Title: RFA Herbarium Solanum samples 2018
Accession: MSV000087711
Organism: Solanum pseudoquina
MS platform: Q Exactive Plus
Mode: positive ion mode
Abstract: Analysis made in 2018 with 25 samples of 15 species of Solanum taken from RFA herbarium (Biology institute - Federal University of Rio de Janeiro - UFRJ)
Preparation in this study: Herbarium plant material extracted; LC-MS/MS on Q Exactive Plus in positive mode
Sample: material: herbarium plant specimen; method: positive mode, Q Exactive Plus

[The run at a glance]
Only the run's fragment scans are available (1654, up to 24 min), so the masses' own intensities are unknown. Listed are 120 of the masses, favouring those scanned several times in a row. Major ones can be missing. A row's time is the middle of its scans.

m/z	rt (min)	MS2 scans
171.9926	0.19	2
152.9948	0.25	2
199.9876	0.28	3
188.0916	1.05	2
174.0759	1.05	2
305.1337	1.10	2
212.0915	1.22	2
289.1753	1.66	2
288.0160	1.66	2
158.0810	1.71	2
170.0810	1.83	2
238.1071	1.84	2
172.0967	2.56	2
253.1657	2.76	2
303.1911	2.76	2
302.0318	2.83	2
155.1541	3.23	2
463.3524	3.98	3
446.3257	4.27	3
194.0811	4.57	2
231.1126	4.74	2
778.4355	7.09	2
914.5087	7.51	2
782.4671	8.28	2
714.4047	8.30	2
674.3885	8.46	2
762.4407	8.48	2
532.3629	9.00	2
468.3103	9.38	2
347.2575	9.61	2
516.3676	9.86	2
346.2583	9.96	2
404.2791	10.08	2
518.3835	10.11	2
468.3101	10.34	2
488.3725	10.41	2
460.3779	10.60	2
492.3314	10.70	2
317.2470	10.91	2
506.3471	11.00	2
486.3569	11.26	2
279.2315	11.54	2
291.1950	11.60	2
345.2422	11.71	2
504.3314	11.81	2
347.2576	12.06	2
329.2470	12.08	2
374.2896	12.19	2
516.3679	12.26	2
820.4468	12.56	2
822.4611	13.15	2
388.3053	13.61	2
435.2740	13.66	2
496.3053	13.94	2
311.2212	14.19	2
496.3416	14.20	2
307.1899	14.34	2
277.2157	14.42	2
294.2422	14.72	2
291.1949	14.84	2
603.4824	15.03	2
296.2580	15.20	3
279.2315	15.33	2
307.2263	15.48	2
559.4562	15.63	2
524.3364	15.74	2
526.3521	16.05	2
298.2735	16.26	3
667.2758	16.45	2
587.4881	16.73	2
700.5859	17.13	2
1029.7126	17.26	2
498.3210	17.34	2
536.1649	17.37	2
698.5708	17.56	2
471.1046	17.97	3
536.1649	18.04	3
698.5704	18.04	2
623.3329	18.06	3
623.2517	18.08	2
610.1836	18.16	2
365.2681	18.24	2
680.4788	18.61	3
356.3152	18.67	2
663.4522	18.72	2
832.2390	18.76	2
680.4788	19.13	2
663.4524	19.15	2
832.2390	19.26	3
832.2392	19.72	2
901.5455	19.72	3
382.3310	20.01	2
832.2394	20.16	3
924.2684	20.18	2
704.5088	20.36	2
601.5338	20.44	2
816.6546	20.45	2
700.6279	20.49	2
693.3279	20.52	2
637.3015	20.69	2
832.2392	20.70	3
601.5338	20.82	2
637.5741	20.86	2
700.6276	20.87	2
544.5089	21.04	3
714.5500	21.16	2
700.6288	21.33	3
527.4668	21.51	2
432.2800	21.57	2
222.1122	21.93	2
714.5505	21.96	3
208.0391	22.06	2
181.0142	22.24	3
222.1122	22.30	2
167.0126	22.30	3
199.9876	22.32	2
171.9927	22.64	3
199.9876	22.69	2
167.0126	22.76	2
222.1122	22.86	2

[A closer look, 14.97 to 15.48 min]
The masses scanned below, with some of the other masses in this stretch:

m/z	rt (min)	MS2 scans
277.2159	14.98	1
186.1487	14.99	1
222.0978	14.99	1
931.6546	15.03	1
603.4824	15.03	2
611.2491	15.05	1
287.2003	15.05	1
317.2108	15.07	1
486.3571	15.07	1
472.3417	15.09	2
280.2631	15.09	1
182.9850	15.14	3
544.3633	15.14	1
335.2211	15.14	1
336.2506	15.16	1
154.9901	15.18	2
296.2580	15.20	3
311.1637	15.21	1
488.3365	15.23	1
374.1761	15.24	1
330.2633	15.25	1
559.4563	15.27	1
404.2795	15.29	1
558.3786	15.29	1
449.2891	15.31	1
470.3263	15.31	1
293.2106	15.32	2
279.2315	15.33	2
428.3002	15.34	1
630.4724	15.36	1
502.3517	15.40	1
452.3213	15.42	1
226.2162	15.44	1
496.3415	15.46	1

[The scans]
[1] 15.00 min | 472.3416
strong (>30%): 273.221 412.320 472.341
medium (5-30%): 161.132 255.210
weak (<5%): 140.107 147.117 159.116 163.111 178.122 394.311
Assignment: Ion formula C29H46NO4+; adduct and structure open. Likely class: Steroids and steroid derivatives.
Peaks:
- 472.341 precursor
- 412.320 C27H42NO2+
- 273.221 C19H29O+
- 255.210 C19H27+
- 178.122 C11H16NO+
- 161.132 C12H17+
- 140.107 C8H14NO+

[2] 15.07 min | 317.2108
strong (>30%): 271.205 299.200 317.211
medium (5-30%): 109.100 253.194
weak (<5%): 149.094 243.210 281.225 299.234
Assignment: Likely formula C20H28O3 ([M+H]+, ion C20H29O3+).
Structure candidates for C20H28O3 [M+H]+, most likely first:
- CC(C)C1=CCC2C(=CCC3C(C)(C(=O)O)CCCC23C)C1=O, p=9%
- C=CC1(C)CC2CCC3C(C)(C(=O)O)CCCC3(C)C2=CC1=O, p=8%
- 7-oxo-13-epi-pimara-8,15-dien-18-oic acid, C=CC1(C)CCC2=C(C1)C(=O)CC1C(C)(C(=O)O)CCCC21C, p=8%
- Gibberellin A12 aldehyde, C=C1CC23CC1CCC2C1(C)CCCC(C)(C(=O)O)C1C3C=O, p=4%
- CC(C)C1=CC2=CCC3C(C)(C(=O)O)CCCC3(C)C2CC1=O, p=4%
- none of these, p=67%
Peaks:
- 317.211 precursor
- 299.200 C20H27O2+
- 271.205 C19H27O+
- 253.194 C19H25+

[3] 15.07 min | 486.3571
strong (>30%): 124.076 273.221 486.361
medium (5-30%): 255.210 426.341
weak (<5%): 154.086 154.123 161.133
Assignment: Tentative formulas, best first: C30H48NO4+, score 0.89. Assuming C30H48NO4+: peaks explained: 273.221 C19H29O+, 255.210 C19H27+, 154.123 C9H16NO+, 124.076 C7H10NO+. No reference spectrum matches.

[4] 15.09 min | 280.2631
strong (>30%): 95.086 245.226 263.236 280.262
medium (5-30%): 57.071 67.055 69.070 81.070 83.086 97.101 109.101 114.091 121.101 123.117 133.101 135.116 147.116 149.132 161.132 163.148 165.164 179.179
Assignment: Likely formula C18H33NO ([M+H]+, ion C18H34NO+).
Peaks:
- 280.262 precursor
- 263.236 C18H31O+
- 245.226 C18H29+
- 179.179 C13H23+
- 165.164 C12H21+
- 163.148 C12H19+
- 149.132 C11H17+
- 147.116 C11H15+
- 135.116 C10H15+
- 133.101 C10H13+
- 123.117 C9H15+
- 121.101 C9H13+
- 114.091 C6H12NO+
- 109.101 C8H13+
- 97.101 C7H13+
- 95.086 C7H11+
- 83.086 C6H11+
- 81.070 C6H9+
- 69.070 C5H9+
- 67.055 C5H7+
- 57.071 C4H9+

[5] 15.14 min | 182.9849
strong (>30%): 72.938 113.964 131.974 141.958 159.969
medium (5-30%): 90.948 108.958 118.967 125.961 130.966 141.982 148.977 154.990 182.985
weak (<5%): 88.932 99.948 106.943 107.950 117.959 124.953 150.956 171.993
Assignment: Likely inorganic or metal-containing ion.

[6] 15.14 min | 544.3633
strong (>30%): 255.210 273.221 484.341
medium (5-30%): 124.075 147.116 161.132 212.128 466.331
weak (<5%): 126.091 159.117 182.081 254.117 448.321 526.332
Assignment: Tentative formulas, best first: C32H50NO6+, score 0.56. Assuming C32H50NO6+: assigned ions: 484.341 C30H46NO4+, 466.331 C30H44NO3+, 448.321 C30H42NO2+, 273.221 C19H29O+, 255.210 C19H27+, 212.128 C11H18NO3+, 161.132 C12H17+, 147.116 C11H15+. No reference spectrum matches.

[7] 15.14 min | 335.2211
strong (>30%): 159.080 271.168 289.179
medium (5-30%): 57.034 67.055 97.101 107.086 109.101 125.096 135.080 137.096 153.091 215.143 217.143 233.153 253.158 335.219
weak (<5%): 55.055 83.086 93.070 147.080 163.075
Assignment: Ion formula C20H31O4+; adduct and structure open.
Peaks:
- 335.219 precursor
- 289.179 C18H25O3+
- 271.168 C18H23O2+
- 253.158 C18H21O+
- 233.153 C15H21O2+
- 217.143 C11H21O4+
- 215.143 C15H19O+
- 163.075 C10H11O2+
- 159.080 C11H11O+
- 153.091 C9H13O2+
- 147.080 C10H11O+
- 137.096 C9H13O+
- 135.080 C9H11O+
- 125.096 C8H13O+
- 109.101 C8H13+
- 107.086 C8H11+
- 97.101 C7H13+
- 93.070 C7H9+
- 83.086 C6H11+
- 67.055 C5H7+
- 57.034 C3H5O+
- 55.055 C4H7+

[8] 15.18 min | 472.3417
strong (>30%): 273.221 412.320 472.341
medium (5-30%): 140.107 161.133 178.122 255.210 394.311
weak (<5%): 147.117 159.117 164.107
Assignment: Ion formula C29H46NO4+; adduct and structure open.
Peaks:
- 472.341 precursor
- 412.320 C27H42NO2+
- 394.311 C27H40NO+
- 273.221 C19H29O+
- 255.210 C19H27+
- 178.122 C11H16NO+
- 161.133 C12H17+
- 140.107 C8H14NO+

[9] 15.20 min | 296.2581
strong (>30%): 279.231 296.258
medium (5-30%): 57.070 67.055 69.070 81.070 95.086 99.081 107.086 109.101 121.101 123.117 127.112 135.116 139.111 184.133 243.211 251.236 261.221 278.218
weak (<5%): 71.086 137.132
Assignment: Ion formula C18H34NO2+; adduct and structure open.
Peaks:
- 296.258 precursor
- 279.231 C18H31O2+
- 261.221 C18H29O+
- 251.236 C17H31O+
- 243.211 C18H27+
- 184.133 C10H18NO2+
- 139.111 C9H15O+
- 137.132 C10H17+
- 135.116 C10H15+
- 127.112 C8H15O+
- 123.117 C9H15+
- 121.101 C9H13+
- 109.101 C8H13+
- 107.086 C8H11+
- 99.081 C6H11O+
- 95.086 C7H11+
- 81.070 C6H9+
- 71.086 C5H11+
- 69.070 C5H9+
- 67.055 C5H7+
- 57.070 C4H9+

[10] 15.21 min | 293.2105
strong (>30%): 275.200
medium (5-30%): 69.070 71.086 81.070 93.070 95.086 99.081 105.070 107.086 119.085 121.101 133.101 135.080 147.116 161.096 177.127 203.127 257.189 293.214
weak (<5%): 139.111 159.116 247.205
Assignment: Ion formula C18H29O3+; adduct and structure open.
Peaks:
- 293.214 precursor
- 275.200 C18H27O2+
- 257.189 C18H25O+
- 247.205 C17H27O+
- 177.127 C12H17O+
- 161.096 C11H13O+
- 159.116 C12H15+
- 147.116 C11H15+
- 139.111 C9H15O+
- 135.080 C9H11O+
- 133.101 C10H13+
- 121.101 C9H13+
- 119.085 C9H11+
- 107.086 C8H11+
- 105.070 C8H9+
- 99.081 C6H11O+
- 95.086 C7H11+
- 93.070 C7H9+
- 81.070 C6H9+
- 71.086 C5H11+
- 69.070 C5H9+

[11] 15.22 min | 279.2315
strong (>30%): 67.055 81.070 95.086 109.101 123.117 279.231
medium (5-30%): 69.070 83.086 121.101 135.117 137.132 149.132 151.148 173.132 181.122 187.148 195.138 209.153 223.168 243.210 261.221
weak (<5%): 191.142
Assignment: Ion formula C18H31O2+; adduct and structure open.
Peaks:
- 279.231 precursor
- 261.221 C18H29O+
- 243.210 C18H27+
- 223.168 C14H23O2+
- 209.153 C13H21O2+
- 195.138 C12H19O2+
- 191.142 C13H19O+
- 181.122 C11H17O2+
- 151.148 C11H19+
- 149.132 C11H17+
- 137.132 C10H17+
- 135.117 C10H15+
- 123.117 C9H15+
- 121.101 C9H13+
- 109.101 C8H13+
- 95.086 C7H11+
- 83.086 C6H11+
- 81.070 C6H9+
- 69.070 C5H9+
- 67.055 C5H7+

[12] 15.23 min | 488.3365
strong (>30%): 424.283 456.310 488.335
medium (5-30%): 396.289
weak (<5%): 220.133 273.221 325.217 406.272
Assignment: Best ion formula, uncertain: C29H46NO5+.
Peaks:
- 488.335 precursor
- 456.310 C28H42NO4+
- 424.283 C27H38NO3+
- 396.289 C26H38NO2+
- 220.133 C13H18NO2+

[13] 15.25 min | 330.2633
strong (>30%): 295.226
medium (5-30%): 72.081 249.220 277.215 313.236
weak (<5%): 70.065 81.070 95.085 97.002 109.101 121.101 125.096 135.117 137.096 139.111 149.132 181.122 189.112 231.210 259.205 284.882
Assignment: Ion formula C18H36NO4+; adduct and structure open.
Peaks:
- 313.236 C18H33O4+
- 295.226 C18H31O3+
- 277.215 C18H29O2+
- 249.220 C17H29O+
- 139.111 C9H15O+

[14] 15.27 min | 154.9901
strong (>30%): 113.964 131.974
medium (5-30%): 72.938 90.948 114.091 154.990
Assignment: Likely inorganic or metal-containing ion.

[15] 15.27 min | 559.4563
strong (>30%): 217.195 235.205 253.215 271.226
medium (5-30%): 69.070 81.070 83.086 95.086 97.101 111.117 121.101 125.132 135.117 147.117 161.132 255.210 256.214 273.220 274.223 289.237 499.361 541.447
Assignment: Best ion formula, uncertain: C32H63O7+. This ion alone may not settle the call.
Peaks:
- 541.447 C32H61O6+
- 289.237 C16H33O4+
- 273.220 C19H29O+
- 271.226 C16H31O3+
- 255.210 C19H27+
- 253.215 C16H29O2+
- 235.205 C16H27O+
- 217.195 C16H25+
- 161.132 C12H17+
- 147.117 C11H15+
- 135.117 C10H15+
- 125.132 C9H17+
- 121.101 C9H13+
- 111.117 C8H15+
- 97.101 C7H13+
- 95.086 C7H11+
- 83.086 C6H11+
- 81.070 C6H9+
- 69.070 C5H9+

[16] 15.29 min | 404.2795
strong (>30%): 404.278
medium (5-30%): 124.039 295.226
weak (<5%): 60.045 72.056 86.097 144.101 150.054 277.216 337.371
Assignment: Tentative formulas, best first: C24H38NO4+, score 0.81. Top candidate: [M+H]+ of C24H37NO4. Assuming C24H38NO4+: assigned product ions: 295.226 C18H31O3+, 277.216 C18H29O2+, 150.054 C8H8NO2+, 144.101 C7H14NO2+, 124.039 C6H6NO2+, 86.097 C5H12N+, 60.045 C2H6NO+. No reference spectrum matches.

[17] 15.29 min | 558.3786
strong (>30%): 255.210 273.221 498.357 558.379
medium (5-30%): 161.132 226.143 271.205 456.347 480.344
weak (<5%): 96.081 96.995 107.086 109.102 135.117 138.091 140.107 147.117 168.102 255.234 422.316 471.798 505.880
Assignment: Best ion formula, uncertain: C33H52NO6+.
Peaks:
- 558.379 precursor
- 498.357 C31H48NO4+
- 480.344 C28H48O6+•
- 456.347 C29H46NO3+
- 273.221 C19H29O+
- 271.205 C19H27O+
- 255.210 C19H27+
- 226.143 C12H20NO3+
- 161.132 C12H17+
- 147.117 C11H15+

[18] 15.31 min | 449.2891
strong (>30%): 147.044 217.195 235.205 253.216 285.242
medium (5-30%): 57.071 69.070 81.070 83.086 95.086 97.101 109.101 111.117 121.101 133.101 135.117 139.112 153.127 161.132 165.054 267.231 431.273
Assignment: Ion formula C26H41O6+; adduct and structure open.
Peaks:
- 285.242 C17H33O3+
- 267.231 C17H31O2+
- 253.216 C16H29O2+
- 235.205 C16H27O+
- 217.195 C16H25+
- 165.054 C9H9O3+
- 161.132 C12H17+
- 153.127 C10H17O+
- 147.044 C9H7O2+
- 139.112 C9H15O+
- 135.117 C10H15+
- 133.101 C10H13+
- 121.101 C9H13+
- 111.117 C8H15+
- 109.101 C8H13+
- 97.101 C7H13+
- 95.086 C7H11+
- 83.086 C6H11+
- 81.070 C6H9+
- 69.070 C5H9+
- 57.071 C4H9+

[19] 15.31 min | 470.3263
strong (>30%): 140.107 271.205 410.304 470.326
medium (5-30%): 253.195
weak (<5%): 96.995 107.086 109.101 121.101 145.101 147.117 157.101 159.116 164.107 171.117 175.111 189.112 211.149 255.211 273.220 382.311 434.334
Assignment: Ion formula C29H44NO4+; adduct and structure open.
Peaks:
- 470.326 precursor
- 410.304 C27H40NO2+
- 273.220 C19H29O+
- 271.205 C19H27O+
- 253.195 C19H25+
- 157.101 C12H13+
- 147.117 C11H15+
- 140.107 C8H14NO+
- 121.101 C9H13+
- 109.101 C8H13+
- 107.086 C8H11+

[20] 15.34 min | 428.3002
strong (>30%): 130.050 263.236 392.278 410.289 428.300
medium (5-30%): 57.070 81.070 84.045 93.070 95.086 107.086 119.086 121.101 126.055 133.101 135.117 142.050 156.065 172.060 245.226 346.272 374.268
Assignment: Ion formula C23H42NO6+; adduct and structure open.
Peaks:
- 428.300 precursor
- 410.289 C23H40NO5+
- 392.278 C23H38NO4+
- 374.268 C23H36NO3+
- 263.236 C18H31O+
- 245.226 C18H29+
- 172.060 C7H10NO4+
- 156.065 C7H10NO3+
- 142.050 C6H8NO3+
- 135.117 C10H15+
- 133.101 C10H13+
- 130.050 C5H8NO3+
- 126.055 C6H8NO2+
- 121.101 C9H13+
- 119.086 C9H11+
- 107.086 C8H11+
- 95.086 C7H11+
- 93.070 C7H9+
- 84.045 C4H6NO+
- 81.070 C6H9+
- 57.070 C4H9+

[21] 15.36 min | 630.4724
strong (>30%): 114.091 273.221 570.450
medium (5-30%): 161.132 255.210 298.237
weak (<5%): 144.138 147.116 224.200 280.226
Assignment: Best ion formula, uncertain: C38H64NO6+.
Peaks:
- 570.450 C36H60NO4+
- 298.237 C17H32NO3+
- 280.226 C17H30NO2+
- 273.221 C19H29O+
- 255.210 C19H27+
- 161.132 C12H17+
- 114.091 C6H12NO+

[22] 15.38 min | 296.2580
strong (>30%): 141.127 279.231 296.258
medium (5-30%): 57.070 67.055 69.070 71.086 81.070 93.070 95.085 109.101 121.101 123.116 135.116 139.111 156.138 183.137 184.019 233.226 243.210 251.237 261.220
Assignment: Ion formula C18H34NO2+; adduct and structure open.
Peaks:
- 296.258 precursor
- 279.231 C18H31O2+
- 261.220 C18H29O+
- 251.237 C17H31O+
- 243.210 C18H27+
- 233.226 C17H29+
- 183.137 C11H19O2+
- 156.138 C9H18NO+
- 141.127 C9H17O+
- 139.111 C9H15O+
- 135.116 C10H15+
- 123.116 C9H15+
- 121.101 C9H13+
- 109.101 C8H13+
- 95.085 C7H11+
- 93.070 C7H9+
- 81.070 C6H9+
- 71.086 C5H11+
- 69.070 C5H9+
- 67.055 C5H7+
- 57.070 C4H9+

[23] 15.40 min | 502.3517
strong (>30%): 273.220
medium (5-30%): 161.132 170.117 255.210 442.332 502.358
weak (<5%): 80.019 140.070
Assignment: Ion formula C30H48NO5+; adduct and structure open. Likely class: Steroids and steroid derivatives.
Peaks:
- 442.332 C28H44NO3+
- 273.220 C19H29O+
- 255.210 C19H27+
- 170.117 C9H16NO2+
- 161.132 C12H17+

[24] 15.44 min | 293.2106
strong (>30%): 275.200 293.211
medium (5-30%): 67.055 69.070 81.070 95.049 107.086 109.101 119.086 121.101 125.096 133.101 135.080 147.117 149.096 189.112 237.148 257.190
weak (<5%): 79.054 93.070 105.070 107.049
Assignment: Ion formula C18H29O3+; adduct and structure open. Likely class: Fatty Acyls.
Peaks:
- 293.211 precursor
- 275.200 C18H27O2+
- 257.190 C18H25O+
- 237.148 C14H21O3+
- 149.096 C10H13O+
- 147.117 C11H15+
- 135.080 C9H11O+
- 133.101 C10H13+
- 125.096 C8H13O+
- 121.101 C9H13+
- 119.086 C9H11+
- 109.101 C8H13+
- 107.086 C8H11+
- 107.049 C7H7O+
- 105.070 C8H9+
- 95.049 C6H7O+
- 93.070 C7H9+
- 81.070 C6H9+
- 79.054 C6H7+
- 69.070 C5H9+
- 67.055 C5H7+

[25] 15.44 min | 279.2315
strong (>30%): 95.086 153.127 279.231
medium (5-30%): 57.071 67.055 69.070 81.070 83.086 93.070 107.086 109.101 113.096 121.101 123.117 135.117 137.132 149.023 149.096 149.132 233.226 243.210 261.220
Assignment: Ion formula C18H31O2+; adduct and structure open.
Peaks:
- 279.231 precursor
- 261.220 C18H29O+
- 243.210 C18H27+
- 233.226 C17H29+
- 153.127 C10H17O+
- 149.132 C11H17+
- 149.096 C10H13O+
- 137.132 C10H17+
- 135.117 C10H15+
- 123.117 C9H15+
- 121.101 C9H13+
- 113.096 C7H13O+
- 109.101 C8H13+
- 107.086 C8H11+
- 95.086 C7H11+
- 93.070 C7H9+
- 83.086 C6H11+
- 81.070 C6H9+
- 69.070 C5H9+
- 67.055 C5H7+
- 57.071 C4H9+

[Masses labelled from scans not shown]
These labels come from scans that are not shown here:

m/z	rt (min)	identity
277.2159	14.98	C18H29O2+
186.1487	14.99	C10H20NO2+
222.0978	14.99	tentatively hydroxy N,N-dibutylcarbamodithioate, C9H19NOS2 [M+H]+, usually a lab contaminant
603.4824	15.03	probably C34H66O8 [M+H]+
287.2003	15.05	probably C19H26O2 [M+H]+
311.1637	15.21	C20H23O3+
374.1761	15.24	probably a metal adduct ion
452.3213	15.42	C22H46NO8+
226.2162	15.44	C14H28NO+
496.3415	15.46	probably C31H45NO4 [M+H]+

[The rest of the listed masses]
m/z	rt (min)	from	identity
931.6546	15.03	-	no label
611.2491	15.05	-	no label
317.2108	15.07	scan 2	probably C20H28O3 [M+H]+
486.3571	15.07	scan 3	no label
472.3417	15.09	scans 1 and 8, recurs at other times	C29H46NO4+ (perhaps background, or a peak's tail)
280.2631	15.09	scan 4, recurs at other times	probably C18H33NO [M+H]+ (perhaps background, or a peak's tail)
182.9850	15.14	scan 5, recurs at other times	probably an inorganic or metal-containing ion (perhaps background, or a peak's tail)
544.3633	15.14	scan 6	no label
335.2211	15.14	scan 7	C20H31O4+
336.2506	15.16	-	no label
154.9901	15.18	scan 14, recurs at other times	probably an inorganic or metal-containing ion (perhaps background, or a peak's tail)
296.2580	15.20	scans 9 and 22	C18H34NO2+
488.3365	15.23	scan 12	tentatively C29H46NO5+
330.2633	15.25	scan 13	C18H36NO4+
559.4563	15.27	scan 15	tentatively C32H63O7+
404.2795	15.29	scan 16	no label
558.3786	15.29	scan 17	tentatively C33H52NO6+
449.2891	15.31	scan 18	C26H41O6+
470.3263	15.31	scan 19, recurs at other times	C29H44NO4+ (perhaps background, or a peak's tail)
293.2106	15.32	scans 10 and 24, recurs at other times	C18H29O3+ (perhaps background, or a peak's tail)
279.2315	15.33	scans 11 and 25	C18H31O2+
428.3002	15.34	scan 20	C23H42NO6+
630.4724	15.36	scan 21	tentatively C38H64NO6+
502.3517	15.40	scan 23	C30H48NO5+